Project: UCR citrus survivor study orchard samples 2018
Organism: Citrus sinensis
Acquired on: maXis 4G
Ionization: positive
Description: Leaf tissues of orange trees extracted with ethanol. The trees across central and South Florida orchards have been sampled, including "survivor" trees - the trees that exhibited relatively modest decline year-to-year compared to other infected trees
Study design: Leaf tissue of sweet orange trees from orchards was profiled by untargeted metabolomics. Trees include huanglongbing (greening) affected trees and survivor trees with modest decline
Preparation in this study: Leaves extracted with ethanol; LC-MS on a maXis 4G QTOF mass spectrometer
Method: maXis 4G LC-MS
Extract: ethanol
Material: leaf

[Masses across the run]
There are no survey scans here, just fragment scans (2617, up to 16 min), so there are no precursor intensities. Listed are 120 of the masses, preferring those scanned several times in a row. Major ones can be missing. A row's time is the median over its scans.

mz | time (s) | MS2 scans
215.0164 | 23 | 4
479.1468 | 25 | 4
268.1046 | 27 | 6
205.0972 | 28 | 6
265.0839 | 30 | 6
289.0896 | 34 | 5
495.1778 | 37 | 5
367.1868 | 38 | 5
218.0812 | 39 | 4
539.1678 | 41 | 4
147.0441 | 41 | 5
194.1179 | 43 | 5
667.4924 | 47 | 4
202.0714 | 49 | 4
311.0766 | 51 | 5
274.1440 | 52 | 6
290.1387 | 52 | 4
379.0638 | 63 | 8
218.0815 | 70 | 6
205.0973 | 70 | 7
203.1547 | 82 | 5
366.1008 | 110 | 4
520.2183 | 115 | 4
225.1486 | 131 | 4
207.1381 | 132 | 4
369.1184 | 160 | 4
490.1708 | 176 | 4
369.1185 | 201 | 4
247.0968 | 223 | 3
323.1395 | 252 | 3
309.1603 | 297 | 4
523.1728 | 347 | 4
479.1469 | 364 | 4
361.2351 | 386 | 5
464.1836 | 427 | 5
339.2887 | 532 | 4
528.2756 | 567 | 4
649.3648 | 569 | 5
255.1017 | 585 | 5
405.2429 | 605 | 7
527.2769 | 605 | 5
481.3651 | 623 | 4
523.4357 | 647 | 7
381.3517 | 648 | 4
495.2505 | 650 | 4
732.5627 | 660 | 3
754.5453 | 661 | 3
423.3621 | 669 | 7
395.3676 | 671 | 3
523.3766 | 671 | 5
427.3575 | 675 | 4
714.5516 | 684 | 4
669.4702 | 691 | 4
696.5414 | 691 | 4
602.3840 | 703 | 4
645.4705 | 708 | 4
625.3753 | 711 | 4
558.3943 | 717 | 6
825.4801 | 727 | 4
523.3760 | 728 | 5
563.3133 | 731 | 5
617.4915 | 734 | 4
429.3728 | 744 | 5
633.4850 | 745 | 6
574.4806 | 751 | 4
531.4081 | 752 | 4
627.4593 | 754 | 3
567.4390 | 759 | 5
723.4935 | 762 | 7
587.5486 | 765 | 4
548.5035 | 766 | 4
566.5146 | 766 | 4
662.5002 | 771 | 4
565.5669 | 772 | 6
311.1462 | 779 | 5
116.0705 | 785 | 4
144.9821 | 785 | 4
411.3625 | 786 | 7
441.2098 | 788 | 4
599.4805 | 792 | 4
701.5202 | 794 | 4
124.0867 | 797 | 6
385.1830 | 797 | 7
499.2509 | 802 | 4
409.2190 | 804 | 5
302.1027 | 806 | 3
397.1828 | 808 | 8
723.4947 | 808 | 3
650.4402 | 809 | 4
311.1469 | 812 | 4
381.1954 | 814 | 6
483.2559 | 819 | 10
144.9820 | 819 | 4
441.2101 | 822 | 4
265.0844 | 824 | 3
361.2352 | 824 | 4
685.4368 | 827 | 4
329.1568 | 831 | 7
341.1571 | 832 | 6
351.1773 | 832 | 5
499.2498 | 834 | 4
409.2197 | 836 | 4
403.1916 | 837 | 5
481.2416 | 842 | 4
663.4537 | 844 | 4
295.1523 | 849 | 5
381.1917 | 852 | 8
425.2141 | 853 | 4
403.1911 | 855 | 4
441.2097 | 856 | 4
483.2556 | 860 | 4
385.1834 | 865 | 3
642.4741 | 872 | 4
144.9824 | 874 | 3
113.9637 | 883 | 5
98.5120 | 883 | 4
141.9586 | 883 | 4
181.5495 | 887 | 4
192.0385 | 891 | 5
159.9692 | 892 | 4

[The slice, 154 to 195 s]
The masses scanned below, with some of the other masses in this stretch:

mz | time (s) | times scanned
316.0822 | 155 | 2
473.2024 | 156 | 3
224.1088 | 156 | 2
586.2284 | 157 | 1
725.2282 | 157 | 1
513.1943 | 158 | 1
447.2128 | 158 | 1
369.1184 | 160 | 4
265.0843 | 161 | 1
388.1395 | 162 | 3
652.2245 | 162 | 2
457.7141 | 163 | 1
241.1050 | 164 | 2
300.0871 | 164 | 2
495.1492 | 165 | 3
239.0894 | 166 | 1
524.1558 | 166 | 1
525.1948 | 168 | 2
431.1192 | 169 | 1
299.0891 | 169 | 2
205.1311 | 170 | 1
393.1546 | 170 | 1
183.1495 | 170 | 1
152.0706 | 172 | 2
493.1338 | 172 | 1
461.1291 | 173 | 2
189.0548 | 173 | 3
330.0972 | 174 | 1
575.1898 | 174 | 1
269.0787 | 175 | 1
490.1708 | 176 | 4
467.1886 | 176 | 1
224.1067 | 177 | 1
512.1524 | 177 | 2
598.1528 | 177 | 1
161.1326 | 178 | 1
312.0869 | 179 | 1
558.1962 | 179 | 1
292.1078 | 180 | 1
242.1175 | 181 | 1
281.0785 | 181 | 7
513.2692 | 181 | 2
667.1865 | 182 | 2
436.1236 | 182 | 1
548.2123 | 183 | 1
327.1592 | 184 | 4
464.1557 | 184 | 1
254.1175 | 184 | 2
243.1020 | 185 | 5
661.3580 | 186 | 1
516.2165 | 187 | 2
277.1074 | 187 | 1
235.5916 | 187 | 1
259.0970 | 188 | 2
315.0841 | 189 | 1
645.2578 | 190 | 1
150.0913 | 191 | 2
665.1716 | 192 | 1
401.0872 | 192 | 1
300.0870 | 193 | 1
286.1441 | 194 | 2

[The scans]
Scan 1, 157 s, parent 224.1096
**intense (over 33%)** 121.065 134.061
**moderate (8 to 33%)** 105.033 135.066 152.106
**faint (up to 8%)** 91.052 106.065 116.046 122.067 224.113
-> Best ion formula, uncertain: C12H18NOS+. This spectrum alone may not be enough to confirm it.
Peaks:
m/z 105.033 C7H5O+
m/z 106.065 C7H8N+
m/z 121.065 C8H9O+
m/z 134.061 C8H8NO+ (C4H10S lost)

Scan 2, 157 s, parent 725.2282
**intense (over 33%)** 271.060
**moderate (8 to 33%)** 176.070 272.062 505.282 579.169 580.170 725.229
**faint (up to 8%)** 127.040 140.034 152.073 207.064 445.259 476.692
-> Likely Ligustroflavone, CC1OC(OCC2OC(Oc3cc(O)c4c(=O)cc(-c5ccc(O)cc5)oc4c3)C(OC3OC(C)C(O)C(O)C3O)C(O)C2O)C(O)C(O)C1O or a close isomer (C33H40O18, [M+H]+).
Peaks:
m/z 127.040 C6H7O3+
m/z 207.064 C11H11O4+
m/z 271.060 C15H11O5+
m/z 445.259 C26H37O6+
m/z 579.169 C27H31O14+
m/z 725.229 C33H41O18+ precursor
Chance of each structure for C33H40O18 [M+H]+:
Ligustroflavone, CC1OC(OCC2OC(Oc3cc(O)c4c(=O)cc(-c5ccc(O)cc5)oc4c3)C(OC3OC(C)C(O)C(O)C3O)C(O)C2O)C(O)C(O)C1O, p=0.15
none of these, p=0.85

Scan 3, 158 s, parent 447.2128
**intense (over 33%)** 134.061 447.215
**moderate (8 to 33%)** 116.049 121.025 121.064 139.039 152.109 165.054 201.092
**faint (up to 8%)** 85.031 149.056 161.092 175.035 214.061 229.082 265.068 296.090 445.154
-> The ion is C23H31N2O7+. This scan alone may not settle the call.

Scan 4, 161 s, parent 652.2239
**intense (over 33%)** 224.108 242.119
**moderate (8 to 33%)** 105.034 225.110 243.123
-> Best ion formula, uncertain: C30H38NO15+.
Peaks:
m/z 105.034 C7H5O+
m/z 224.108 C15H14NO+
m/z 242.119 C15H16NO2+

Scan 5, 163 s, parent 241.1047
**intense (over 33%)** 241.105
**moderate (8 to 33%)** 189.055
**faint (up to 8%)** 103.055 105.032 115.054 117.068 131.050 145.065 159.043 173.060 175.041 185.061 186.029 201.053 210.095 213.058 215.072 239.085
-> By mass alone: 115.054 C9H7+, 103.055 C8H7+. No formula scored well. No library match.

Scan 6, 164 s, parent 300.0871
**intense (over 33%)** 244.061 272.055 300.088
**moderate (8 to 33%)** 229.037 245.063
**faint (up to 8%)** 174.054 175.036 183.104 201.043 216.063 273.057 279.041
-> Ion C16H14NO5+, likely [M+H]+ of C16H13NO5; structure open.
Peaks:
m/z 174.054 C10H8NO2+
m/z 229.037 C12H7NO4+•
m/z 244.061 C13H10NO4+ (C3H4O lost)
m/z 272.055 C14H10NO5+ (C2H4 lost)
m/z 300.088 C16H14NO5+ precursor

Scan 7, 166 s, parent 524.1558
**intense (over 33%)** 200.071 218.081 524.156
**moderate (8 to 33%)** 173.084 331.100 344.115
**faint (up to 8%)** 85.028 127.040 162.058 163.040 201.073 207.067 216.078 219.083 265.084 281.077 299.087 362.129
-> By mass alone: 127.040 C6H7O3+, 85.028 C4H5O2+. No formula scored well. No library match.

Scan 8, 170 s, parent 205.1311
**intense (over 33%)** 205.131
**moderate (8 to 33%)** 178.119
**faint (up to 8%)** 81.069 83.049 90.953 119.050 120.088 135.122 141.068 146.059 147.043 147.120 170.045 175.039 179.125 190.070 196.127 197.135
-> The ion is C10H18N2NaO+. This scan alone may not settle the call.

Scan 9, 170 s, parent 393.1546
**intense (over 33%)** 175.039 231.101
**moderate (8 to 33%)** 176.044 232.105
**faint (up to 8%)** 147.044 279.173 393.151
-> Ion C20H25O8+, likely [M+H]+ of C20H24O8; structure open.
Peaks:
m/z 147.044 C9H7O2+
m/z 175.039 C10H7O3+
m/z 231.101 C14H15O3+
m/z 393.151 C20H25O8+ precursor
Chance of each structure for C20H24O8 [M+H]+:
CC(C)=CCc1cc2ccc(=O)oc2cc1OC1OC(CO)C(O)C(O)C1O, p=0.14
CC(C)=CCc1c(OC2(O)C(CO)OCC(O)C2O)ccc2ccc(=O)oc12, p=0.07
CC(C)=CCc1ccc2oc(=O)c(OC3OC(CO)C(O)C(O)C3O)cc2c1, p=0.05
CC(C)=CCc1c(OC2OC(CO)C(O)C(O)C2O)ccc2ccc(=O)oc12, p=0.04
none of these, p=0.70

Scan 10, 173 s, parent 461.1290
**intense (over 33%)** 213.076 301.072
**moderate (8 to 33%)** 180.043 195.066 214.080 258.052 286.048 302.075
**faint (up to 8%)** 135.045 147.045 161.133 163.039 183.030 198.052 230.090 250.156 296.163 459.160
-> Ion C19H25O13+, likely [M+H]+ of C19H24O13; structure open. This scan alone may not settle the call.
Peaks:
m/z 147.045 C9H7O2+
m/z 161.133 C12H17+
m/z 163.039 C9H7O3+
m/z 195.066 C10H11O4+
m/z 213.076 C10H13O5+
m/z 301.072 C16H13O6+

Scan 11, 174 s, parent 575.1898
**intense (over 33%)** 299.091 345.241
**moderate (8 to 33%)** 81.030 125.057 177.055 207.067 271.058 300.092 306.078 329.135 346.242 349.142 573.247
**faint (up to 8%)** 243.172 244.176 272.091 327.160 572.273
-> Best ion formula, uncertain: C30H32NaO10+.
Peaks:
m/z 81.030 C3H6NaO+
m/z 125.057 C5H10NaO2+
m/z 177.055 C10H9O3+
m/z 243.172 C15H24NaO+
m/z 271.058 C13H12NaO5+
m/z 327.160 C20H23O4+
m/z 329.135 C17H22NaO5+

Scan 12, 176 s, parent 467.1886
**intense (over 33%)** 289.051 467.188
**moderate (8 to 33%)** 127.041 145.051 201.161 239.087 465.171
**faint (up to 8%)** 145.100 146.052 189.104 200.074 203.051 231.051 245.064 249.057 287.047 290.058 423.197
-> No formula scored well. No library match.

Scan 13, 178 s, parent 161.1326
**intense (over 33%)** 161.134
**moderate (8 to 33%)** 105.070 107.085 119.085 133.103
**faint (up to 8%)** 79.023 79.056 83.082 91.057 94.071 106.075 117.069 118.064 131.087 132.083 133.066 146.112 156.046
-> Mass differences fit C3H6 to 119.085, C4H8 to 105.070. By mass alone: 119.085 C9H11+, 107.085 C8H11+, 105.070 C8H9+. No formula scored well. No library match.

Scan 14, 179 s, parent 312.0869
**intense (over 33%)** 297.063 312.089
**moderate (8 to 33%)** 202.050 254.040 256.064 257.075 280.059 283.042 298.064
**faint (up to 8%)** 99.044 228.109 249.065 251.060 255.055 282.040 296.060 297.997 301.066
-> Best ion formula, uncertain: C17H14NO5+.
Peaks:
m/z 99.044 C5H7O2+
m/z 202.050 C11H8NO3+
m/z 280.059 C16H10NO4+ (CH4O lost)
m/z 282.040 C15H8NO5+ (C2H6 lost)
m/z 297.063 C16H11NO5+•
m/z 312.089 C17H14NO5+ precursor

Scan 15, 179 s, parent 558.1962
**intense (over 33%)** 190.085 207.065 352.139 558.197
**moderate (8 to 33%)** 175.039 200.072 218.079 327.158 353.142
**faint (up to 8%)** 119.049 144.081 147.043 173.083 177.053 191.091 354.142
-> Best ion formula, uncertain: C28H32NO11+.
Peaks:
m/z 119.049 C8H7O+
m/z 144.081 C10H10N+
m/z 147.043 C9H7O2+
m/z 175.039 C10H7O3+
m/z 190.085 C11H12NO2+
m/z 207.065 C11H11O4+
m/z 327.158 C20H23O4+
m/z 352.139 C17H22NO7+
m/z 558.197 C28H32NO11+ precursor

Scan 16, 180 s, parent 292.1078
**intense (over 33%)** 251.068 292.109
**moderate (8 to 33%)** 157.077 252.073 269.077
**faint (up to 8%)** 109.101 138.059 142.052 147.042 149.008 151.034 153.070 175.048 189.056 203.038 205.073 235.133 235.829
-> Best ion formula, uncertain: C17H14N3O2+.
Peaks:
m/z 153.070 C12H9+
m/z 157.077 C10H9N2+
m/z 251.068 C14H9N3O2+•
m/z 292.109 C17H14N3O2+ precursor

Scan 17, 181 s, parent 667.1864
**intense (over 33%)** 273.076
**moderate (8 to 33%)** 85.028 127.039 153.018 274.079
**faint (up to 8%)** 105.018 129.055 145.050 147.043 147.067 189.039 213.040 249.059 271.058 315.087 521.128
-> Tentatively 6''-O-Malonylnaringin, CC1OC(OC2C(Oc3cc(O)c4c(c3)OC(c3ccc(O)cc3)CC4=O)OC(COC(=O)CC(=O)O)C(O)C2O)C(O)C(O)C1O or a related isomer (C30H34O17, [M+H]+). Likely class: Flavonoids.
Peaks:
m/z 85.028 C4H5O2+
m/z 105.018 C3H5O4+
m/z 127.039 C6H7O3+
m/z 129.055 C6H9O3+
m/z 145.050 C6H9O4+
m/z 147.043 C9H7O2+
m/z 153.018 C7H5O4+
m/z 189.039 C7H9O6+
m/z 213.040 C9H9O6+
m/z 249.059 C9H13O8+
m/z 273.076 C15H13O5+
m/z 315.087 C17H15O6+
m/z 521.128 C24H25O13+

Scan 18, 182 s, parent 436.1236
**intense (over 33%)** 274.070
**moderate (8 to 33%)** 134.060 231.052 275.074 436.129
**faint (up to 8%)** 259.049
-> Ion C20H22NO10+, likely [M+H]+ of C20H21NO10; structure open.
Peaks:
m/z 134.060 C8H8NO+
m/z 231.052 C12H9NO4+•
m/z 274.070 C14H12NO5+

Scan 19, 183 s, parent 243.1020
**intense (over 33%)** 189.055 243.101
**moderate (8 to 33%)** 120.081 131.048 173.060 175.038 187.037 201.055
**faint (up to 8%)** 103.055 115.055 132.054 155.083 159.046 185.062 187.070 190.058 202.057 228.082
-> Mass differences fit C3H6 to 201.055, C5H8 to 175.038. Formula candidates: C15H15O3+ 0.84. Under C15H15O3+: fragments: 201.055 C12H9O3+, 189.055 C11H9O3+, 175.038 C10H7O3+, 173.060 C11H9O2+, 131.048 C9H7O+, 115.055 C9H7+, 103.055 C8H7+. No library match.

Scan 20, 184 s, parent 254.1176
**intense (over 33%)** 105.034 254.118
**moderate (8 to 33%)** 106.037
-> Best ion formula, uncertain: C16H16NO2+. This scan alone may not settle the call.
Peaks:
m/z 105.034 C7H5O+
m/z 254.118 C16H16NO2+ precursor

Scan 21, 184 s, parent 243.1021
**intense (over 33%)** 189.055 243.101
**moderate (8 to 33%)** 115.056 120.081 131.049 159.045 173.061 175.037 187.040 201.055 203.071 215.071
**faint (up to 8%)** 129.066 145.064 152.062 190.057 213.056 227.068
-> Mass differences fit C2H4 to 215.071, C3H6 to 201.055, C4H8 to 187.040. Formula candidates: C15H15O3+ 0.94. Under C15H15O3+: assigned ions: 215.071 C13H11O3+, 203.071 C12H11O3+, 201.055 C12H9O3+, 189.055 C11H9O3+, 187.040 C11H7O3+, 145.064 C10H9O+, 131.049 C9H7O+. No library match.

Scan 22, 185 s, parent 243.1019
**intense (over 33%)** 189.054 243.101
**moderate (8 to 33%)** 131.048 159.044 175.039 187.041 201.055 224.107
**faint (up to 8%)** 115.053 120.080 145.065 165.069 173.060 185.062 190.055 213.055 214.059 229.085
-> Mass differences fit C3H6 to 201.055, C5H8 to 175.039. No formula scored well. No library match.

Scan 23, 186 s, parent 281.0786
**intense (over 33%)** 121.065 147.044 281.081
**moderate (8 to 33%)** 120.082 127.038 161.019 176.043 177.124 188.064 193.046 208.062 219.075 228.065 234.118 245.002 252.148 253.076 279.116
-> By mass alone: 121.065 C8H9O+, 120.082 C8H10N+. Often a marker: 120.082 (phenylalanine immonium); isomers are possible. No formula scored well. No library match.

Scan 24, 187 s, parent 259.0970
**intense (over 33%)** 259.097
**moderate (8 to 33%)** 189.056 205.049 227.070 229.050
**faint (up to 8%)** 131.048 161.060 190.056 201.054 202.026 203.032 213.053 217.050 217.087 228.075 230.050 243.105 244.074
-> Ion C15H15O4+, likely [M+H]+ of C15H14O4; structure open. Likely class: Coumarins and derivatives.
Peaks:
m/z 131.048 C9H7O+
m/z 161.060 C10H9O2+ (C5H6O2 lost)
m/z 201.054 C12H9O3+ (C3H6O lost)
m/z 205.049 C11H9O4+ (C4H6 lost)
m/z 213.053 C13H9O3+ (C2H6O lost)
m/z 217.050 C12H9O4+ (C3H6 lost)
m/z 217.087 C13H13O3+ (C2H2O lost)
m/z 227.070 C14H11O3+ (CH4O lost)
m/z 229.050 C13H9O4+ (C2H6 lost)
m/z 244.074 C14H12O4+•
m/z 259.097 C15H15O4+ precursor
Chance of each structure for C15H14O4 [M+H]+:
Xanthoxyletin, COc1c2c(cc3oc(=O)ccc13)OC(C)(C)C=C2, p=0.24
5-Methoxyseselin, COc1cc2c(c3oc(=O)ccc13)C=CC(C)(C)O2, p=0.07
none of these, p=0.69

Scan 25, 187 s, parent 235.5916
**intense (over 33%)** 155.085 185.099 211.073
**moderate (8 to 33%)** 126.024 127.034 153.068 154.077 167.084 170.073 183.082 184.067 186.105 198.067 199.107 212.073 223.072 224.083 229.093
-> No formula scored well. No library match.

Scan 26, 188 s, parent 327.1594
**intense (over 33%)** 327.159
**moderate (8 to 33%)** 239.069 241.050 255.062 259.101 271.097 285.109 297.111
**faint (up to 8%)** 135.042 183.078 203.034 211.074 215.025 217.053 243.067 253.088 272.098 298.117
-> The ion is C20H23O4+. This scan alone may not settle the call.

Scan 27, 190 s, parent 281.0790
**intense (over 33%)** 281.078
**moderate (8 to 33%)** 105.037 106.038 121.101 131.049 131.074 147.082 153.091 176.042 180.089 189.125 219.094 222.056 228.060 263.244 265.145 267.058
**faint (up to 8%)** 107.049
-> Best ion formula, uncertain: C15H14NaO4+.

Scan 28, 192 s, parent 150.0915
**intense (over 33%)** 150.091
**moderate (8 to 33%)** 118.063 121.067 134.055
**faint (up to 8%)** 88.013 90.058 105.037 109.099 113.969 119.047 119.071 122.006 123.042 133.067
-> Best ion formula, uncertain: C9H12NO+.

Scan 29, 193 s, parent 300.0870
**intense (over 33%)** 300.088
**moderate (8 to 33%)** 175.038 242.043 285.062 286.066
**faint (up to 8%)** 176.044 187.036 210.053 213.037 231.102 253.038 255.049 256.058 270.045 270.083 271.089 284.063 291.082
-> Ion C16H14NO5+, likely [M+H]+ of C16H13NO5; structure open.

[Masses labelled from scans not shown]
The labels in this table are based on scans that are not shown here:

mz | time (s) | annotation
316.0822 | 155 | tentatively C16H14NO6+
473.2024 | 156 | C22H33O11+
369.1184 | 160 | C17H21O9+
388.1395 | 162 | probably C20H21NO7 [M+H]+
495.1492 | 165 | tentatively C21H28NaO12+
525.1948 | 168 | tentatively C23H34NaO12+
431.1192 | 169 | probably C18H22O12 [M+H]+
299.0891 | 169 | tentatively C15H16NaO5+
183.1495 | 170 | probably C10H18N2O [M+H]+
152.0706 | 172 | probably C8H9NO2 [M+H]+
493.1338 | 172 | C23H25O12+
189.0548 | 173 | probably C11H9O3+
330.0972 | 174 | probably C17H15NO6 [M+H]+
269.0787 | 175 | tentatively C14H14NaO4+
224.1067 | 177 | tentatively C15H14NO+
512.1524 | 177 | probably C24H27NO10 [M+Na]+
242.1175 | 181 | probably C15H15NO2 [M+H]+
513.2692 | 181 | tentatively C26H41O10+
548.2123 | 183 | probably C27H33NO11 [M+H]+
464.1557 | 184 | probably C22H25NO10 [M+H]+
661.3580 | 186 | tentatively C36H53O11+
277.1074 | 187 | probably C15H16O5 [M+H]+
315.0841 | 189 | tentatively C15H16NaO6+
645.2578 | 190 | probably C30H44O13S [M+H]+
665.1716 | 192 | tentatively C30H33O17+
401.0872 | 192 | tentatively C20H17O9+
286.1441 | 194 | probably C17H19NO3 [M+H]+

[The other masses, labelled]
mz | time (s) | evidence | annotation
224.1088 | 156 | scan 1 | tentatively C12H18NOS+
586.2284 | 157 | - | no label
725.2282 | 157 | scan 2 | likely Ligustroflavone or an isomer, C33H40O18 [M+H]+
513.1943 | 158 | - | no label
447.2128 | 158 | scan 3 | probably C23H31N2O7+
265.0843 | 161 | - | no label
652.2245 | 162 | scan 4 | tentatively C30H38NO15+
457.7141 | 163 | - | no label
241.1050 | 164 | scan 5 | no label
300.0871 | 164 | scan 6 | probably C16H13NO5 [M+H]+
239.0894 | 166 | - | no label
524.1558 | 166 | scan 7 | no label
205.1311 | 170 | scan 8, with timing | probably [M+Na]+ of the molecule that gives 183.1495 (C10H18N2O)
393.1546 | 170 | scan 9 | probably C20H24O8 [M+H]+
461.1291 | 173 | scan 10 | probably C19H24O13 [M+H]+
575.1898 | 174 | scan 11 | tentatively C30H32NaO10+
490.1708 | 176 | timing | probably [M+H]+ of the molecule that gives 512.1524 (C24H27NO10)
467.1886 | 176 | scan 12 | no label
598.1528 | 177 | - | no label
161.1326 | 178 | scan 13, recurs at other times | no label (perhaps background, or a peak's tail)
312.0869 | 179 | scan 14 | tentatively C17H14NO5+
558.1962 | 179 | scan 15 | tentatively C28H32NO11+
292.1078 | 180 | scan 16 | tentatively C17H14N3O2+
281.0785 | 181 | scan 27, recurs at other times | tentatively C15H14NaO4+ (perhaps background, or a peak's tail)
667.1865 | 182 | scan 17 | tentatively 6''-O-Malonylnaringin or an isomer, C30H34O17 [M+H]+
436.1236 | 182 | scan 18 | probably C20H21NO10 [M+H]+
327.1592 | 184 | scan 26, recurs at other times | probably C20H23O4+ (perhaps background, or a peak's tail)
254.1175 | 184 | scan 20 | tentatively C16H16NO2+
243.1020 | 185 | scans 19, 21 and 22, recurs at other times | no label (perhaps background, or a peak's tail)
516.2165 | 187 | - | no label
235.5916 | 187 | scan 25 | no label
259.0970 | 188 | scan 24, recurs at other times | probably C15H14O4 [M+H]+ (perhaps background, or a peak's tail)
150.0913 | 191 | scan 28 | tentatively C9H12NO+
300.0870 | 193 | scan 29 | probably C16H13NO5 [M+H]+

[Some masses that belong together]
- At 170 s, 2 masses probably come from one molecule, C10H18N2O: 183.1495 [M+H]+ and 205.1311 [M+Na]+.
- At 177 s, 2 masses probably come from one molecule, C24H27NO10: 512.1524 [M+Na]+ and 490.1708 [M+H]+.